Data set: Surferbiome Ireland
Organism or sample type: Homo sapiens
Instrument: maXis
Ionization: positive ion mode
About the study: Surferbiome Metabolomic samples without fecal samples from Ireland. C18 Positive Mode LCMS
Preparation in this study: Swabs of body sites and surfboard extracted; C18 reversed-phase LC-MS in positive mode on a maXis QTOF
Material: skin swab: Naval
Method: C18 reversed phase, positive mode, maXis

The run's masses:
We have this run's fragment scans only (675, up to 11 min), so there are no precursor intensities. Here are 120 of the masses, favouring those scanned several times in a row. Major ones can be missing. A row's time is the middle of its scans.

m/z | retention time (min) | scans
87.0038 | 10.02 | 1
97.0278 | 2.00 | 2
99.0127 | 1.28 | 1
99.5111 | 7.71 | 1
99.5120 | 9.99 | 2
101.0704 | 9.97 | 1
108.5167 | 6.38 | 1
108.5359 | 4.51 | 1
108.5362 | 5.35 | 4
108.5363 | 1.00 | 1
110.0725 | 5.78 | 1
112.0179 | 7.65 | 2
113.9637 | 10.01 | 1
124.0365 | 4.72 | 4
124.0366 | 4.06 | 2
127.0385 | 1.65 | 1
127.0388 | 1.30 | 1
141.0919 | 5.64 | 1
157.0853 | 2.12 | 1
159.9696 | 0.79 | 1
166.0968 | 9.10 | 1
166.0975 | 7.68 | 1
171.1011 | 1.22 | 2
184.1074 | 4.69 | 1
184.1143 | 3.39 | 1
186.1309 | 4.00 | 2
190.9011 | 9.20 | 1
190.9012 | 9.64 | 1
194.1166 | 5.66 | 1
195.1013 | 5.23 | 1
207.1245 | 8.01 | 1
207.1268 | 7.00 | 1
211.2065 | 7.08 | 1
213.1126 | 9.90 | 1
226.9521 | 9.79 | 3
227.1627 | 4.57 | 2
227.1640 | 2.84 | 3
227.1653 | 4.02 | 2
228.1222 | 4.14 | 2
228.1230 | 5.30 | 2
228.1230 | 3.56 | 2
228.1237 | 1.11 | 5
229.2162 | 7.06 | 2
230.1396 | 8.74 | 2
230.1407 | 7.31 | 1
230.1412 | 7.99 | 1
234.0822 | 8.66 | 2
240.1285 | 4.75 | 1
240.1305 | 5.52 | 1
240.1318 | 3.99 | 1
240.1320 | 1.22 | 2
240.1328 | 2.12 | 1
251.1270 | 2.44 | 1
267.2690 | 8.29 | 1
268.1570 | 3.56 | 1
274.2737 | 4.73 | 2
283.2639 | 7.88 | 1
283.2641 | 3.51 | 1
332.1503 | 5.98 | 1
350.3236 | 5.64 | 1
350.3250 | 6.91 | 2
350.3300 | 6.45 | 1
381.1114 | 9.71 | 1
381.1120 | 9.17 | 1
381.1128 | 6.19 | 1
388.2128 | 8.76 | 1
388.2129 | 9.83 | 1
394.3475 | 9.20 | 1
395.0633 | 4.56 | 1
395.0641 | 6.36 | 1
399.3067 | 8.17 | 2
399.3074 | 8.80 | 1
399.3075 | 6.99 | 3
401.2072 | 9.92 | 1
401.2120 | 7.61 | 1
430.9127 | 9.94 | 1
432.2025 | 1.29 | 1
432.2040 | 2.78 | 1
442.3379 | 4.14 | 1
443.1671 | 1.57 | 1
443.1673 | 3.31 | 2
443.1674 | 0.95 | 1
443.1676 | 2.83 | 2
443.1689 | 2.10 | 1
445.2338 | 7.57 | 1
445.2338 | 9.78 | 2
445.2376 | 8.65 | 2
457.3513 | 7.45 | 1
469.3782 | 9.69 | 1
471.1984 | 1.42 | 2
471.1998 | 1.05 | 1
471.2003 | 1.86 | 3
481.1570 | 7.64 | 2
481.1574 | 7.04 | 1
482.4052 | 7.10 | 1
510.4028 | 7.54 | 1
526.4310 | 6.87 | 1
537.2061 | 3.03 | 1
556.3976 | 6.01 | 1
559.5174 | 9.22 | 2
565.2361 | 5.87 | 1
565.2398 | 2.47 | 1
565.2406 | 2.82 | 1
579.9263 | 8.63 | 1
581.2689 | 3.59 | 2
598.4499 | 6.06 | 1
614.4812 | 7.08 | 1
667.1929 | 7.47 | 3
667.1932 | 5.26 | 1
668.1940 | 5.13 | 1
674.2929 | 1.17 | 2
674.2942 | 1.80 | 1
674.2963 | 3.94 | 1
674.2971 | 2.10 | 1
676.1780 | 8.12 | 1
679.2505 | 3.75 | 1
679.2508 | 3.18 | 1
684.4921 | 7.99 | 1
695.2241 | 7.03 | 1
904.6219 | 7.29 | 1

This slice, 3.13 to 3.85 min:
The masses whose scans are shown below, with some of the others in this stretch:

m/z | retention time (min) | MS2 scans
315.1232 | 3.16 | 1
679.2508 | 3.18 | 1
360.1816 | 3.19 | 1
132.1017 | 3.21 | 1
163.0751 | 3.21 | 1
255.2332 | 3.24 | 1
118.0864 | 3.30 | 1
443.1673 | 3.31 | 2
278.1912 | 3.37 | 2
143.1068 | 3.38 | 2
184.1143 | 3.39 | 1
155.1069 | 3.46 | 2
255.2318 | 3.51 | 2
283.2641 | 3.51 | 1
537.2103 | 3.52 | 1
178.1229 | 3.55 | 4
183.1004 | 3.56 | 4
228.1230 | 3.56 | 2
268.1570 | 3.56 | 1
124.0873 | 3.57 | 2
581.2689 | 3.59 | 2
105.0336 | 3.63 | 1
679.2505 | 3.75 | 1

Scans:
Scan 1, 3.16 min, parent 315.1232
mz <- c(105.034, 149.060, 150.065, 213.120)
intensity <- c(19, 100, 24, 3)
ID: C18H19O5+; most likely C18H18O5 as [M+H]+. No structure assigned. A better scan would help confirm this.
Annotated peaks: 149.060: C9H9O2+; 105.034: C7H5O+
Possible structures for C18H18O5 [M+H]+ (probability): Diethylene glycol dibenzoate, O=C(OCCOCCOC(=O)c1ccccc1)c1ccccc1 (0.33); none of these (0.67)

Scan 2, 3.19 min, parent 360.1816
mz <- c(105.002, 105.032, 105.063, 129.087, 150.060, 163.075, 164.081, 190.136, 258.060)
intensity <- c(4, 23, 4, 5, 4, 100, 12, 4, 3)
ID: Composition C20H26NO5+; not identified further. A better scan would help confirm this.
Annotated peaks: 163.075: C10H11O2+

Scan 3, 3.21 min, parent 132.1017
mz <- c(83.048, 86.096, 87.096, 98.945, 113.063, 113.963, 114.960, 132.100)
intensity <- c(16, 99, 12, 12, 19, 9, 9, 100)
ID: C6H14NO2+; most likely C6H13NO2 as [M+H]+. No structure assigned.
Annotated peaks: 132.100: precursor; 86.096: C5H12N+ (CH2O2 lost); 83.048: C5H7O+
Possible structures for C6H13NO2 [M+H]+ (probability): Leucine, CC(C)CC(N)C(=O)O (0.26); Isoleucine, CCC(C)C(N)C(=O)O (0.03); none of these (0.71)

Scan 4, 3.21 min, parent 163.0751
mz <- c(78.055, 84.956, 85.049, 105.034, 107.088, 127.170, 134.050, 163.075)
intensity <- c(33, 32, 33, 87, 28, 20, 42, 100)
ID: Ion formula probably C10H11O2+. A better scan would help confirm this.

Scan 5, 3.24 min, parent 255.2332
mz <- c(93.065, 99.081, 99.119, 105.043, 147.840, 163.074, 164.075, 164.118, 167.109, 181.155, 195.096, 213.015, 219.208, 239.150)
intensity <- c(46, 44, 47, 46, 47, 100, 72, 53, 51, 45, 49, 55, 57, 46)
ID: Ion formula probably C16H31O2+. Some main peaks are unassigned, so the spectrum may be mixed.

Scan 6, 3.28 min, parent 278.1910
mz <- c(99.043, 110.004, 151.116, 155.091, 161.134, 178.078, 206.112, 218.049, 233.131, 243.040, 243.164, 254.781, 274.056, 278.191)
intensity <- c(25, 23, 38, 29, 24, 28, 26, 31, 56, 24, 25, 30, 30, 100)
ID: Ion formula probably C20H24N+. Some main peaks are unassigned, so the spectrum may be mixed.

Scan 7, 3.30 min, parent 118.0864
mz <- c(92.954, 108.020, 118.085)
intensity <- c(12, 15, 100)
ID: Ion formula probably C5H12NO2+. A better scan would help confirm this.

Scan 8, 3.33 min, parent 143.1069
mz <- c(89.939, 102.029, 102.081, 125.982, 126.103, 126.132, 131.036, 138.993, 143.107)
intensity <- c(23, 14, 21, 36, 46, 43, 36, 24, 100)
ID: Composition C8H15O2+; not identified further. Some main peaks are unassigned, so the spectrum may be mixed.

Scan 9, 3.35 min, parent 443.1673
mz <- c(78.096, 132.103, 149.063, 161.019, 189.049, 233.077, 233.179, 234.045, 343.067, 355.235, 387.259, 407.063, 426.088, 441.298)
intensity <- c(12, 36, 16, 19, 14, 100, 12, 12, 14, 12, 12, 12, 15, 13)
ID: Ion formula probably C22H28NaO8+. Another ion of the same compound would help confirm this. Some main peaks are unassigned, so the spectrum may be mixed.

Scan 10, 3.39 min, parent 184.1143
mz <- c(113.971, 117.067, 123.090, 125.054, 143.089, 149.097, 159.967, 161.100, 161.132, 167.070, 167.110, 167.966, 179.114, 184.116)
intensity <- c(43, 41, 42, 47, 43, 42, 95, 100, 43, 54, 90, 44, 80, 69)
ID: No confident formula. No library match.

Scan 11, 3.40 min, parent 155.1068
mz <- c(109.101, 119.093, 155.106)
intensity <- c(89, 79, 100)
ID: C9H15O2+; most likely C9H14O2 as [M+H]+. No structure assigned. A better scan would help confirm this.
Annotated peaks: 155.106: precursor; 109.101: C8H13+ (CH2O2 lost)
Possible structures for C9H14O2 [M+H]+ (probability): 5-pent-1-enyloxolan-2-one, CCCC=CC1CCC(=O)O1 (0.10); 5-(3-methylbut-1-enyl)oxolan-2-one, CC(C)C=CC1CCC(=O)O1 (0.03); none of these (0.87)

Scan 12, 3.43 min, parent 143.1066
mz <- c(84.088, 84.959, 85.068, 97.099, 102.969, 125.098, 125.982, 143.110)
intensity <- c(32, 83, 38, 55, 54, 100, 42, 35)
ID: C8H15O2+; most likely C8H14O2 as [M+H]+. No structure assigned. Some main peaks are unassigned, so the spectrum may be mixed.

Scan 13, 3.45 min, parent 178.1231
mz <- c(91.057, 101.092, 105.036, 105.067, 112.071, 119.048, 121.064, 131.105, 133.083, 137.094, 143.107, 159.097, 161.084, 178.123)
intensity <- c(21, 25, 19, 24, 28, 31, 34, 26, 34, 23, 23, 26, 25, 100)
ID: Ion formula probably C11H16NO+. Some main peaks are unassigned, so the spectrum may be mixed.

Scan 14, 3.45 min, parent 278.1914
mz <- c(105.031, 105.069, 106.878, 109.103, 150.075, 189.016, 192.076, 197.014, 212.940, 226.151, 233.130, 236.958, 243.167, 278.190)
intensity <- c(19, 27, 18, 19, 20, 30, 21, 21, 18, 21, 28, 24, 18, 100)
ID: Ion formula probably C20H24N+. A better scan would help confirm this. Some main peaks are unassigned, so the spectrum may be mixed.

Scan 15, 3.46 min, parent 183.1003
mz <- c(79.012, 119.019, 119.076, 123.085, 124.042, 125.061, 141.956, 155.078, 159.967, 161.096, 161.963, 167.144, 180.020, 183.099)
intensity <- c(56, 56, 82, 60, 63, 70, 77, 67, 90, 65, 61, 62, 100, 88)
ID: Ion formula probably C6H11N6O+. A better scan would help confirm this. Some main peaks are unassigned, so the spectrum may be mixed.

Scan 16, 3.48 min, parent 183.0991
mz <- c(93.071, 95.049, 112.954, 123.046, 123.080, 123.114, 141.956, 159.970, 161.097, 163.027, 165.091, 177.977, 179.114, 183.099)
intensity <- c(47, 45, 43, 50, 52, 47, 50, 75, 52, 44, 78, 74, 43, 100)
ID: Ion formula probably C6H11N6O+. A better scan would help confirm this. Some main peaks are unassigned, so the spectrum may be mixed.

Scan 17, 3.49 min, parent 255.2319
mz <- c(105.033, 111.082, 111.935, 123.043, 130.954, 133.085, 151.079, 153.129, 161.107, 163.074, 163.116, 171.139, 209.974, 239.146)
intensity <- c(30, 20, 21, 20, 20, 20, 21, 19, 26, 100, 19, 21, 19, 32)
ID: C16H31O2+; most likely C16H30O2 as [M+H]+. No structure assigned. Some main peaks are unassigned, so the spectrum may be mixed.

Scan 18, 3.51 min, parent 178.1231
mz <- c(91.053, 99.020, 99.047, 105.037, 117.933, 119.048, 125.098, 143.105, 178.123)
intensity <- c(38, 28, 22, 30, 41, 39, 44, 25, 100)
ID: Ion formula probably C11H16NO+.

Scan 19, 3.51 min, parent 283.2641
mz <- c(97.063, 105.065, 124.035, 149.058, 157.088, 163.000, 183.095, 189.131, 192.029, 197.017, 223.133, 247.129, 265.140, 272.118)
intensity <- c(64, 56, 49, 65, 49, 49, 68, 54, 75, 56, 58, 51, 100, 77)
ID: Ion formula probably C18H35O2+. Some main peaks are unassigned, so the spectrum may be mixed.

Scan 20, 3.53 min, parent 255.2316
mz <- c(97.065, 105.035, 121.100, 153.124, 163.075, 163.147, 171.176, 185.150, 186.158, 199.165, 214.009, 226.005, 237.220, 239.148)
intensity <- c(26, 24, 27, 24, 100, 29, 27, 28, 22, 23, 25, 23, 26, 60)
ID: Ion formula probably C16H31O2+. Some main peaks are unassigned, so the spectrum may be mixed.

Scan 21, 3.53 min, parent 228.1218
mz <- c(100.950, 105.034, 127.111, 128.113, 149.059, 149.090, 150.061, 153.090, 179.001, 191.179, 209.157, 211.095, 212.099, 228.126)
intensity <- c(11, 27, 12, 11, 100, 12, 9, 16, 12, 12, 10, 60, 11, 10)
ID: Neutral losses: NH3 to 211.095, C2H5NO2 to 153.090. No confident formula. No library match.

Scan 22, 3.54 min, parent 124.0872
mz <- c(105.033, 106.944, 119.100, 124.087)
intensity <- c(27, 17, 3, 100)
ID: Ion formula probably C6H10N3+.

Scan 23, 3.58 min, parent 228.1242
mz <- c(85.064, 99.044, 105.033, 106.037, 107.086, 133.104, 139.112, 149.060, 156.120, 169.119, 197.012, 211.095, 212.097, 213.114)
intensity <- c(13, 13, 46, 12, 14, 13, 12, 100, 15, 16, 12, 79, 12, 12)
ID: Ion formula probably C11H18NO4+.

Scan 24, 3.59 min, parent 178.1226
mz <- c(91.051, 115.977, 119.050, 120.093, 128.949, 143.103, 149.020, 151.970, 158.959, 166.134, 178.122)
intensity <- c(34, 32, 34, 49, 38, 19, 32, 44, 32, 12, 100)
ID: Ion formula probably C11H16NO+.

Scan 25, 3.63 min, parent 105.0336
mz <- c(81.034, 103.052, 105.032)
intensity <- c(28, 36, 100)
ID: Ion formula probably C7H5O+. Possibly formed in the source.

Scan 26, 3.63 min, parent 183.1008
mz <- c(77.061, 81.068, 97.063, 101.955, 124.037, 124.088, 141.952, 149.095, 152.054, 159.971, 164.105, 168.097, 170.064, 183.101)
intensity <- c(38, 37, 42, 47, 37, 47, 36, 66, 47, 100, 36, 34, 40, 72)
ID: Ion formula probably C10H15O3+. A better scan would help confirm this. Some main peaks are unassigned, so the spectrum may be mixed.

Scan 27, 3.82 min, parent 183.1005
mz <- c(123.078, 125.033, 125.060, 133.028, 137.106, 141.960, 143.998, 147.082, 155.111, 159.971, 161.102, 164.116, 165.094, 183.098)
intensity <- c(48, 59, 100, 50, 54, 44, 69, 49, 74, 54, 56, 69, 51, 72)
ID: Neutral losses: C2H4O2 to 123.078. By mass alone: 125.060 C7H9O2+. No confident formula. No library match.

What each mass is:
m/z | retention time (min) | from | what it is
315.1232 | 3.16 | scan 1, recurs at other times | probably C18H18O5 [M+H]+ (perhaps background, or a peak's tail)
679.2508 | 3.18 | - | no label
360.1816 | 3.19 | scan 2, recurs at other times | probably C20H26NO5+ (perhaps background, or a peak's tail)
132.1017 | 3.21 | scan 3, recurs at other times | probably C6H13NO2 [M+H]+ (perhaps background, or a peak's tail)
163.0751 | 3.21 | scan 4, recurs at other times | tentatively C10H11O2+ (perhaps background, or a peak's tail)
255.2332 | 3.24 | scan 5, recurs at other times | tentatively C16H31O2+ (the spectrum may be mixed) (perhaps background, or a peak's tail)
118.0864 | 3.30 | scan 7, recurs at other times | tentatively C5H12NO2+ (perhaps background, or a peak's tail)
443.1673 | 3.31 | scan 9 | tentatively C22H28NaO8+ (the spectrum may be mixed)
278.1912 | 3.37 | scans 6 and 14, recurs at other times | tentatively C20H24N+ (the spectrum may be mixed) (perhaps background, or a peak's tail)
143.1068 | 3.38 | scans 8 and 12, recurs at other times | probably C8H14O2 [M+H]+ (the spectrum may be mixed) (perhaps background, or a peak's tail)
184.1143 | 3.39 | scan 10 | no label
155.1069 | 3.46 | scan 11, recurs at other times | probably C9H14O2 [M+H]+ (perhaps background, or a peak's tail)
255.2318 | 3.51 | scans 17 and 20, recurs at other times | probably C16H30O2 [M+H]+ (the spectrum may be mixed) (perhaps background, or a peak's tail)
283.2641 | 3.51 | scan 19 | tentatively C18H35O2+ (the spectrum may be mixed)
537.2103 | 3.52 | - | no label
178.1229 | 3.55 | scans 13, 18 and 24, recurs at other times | tentatively C11H16NO+ (the spectrum may be mixed) (perhaps background, or a peak's tail)
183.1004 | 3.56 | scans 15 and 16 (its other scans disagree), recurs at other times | tentatively C6H11N6O+ (the spectrum may be mixed) (perhaps background, or a peak's tail)
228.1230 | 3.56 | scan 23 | tentatively C11H18NO4+
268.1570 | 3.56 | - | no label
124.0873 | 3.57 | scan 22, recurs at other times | tentatively C6H10N3+ (perhaps background, or a peak's tail)
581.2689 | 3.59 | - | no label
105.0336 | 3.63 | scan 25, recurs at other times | tentatively C7H5O+ (perhaps background, or a peak's tail)
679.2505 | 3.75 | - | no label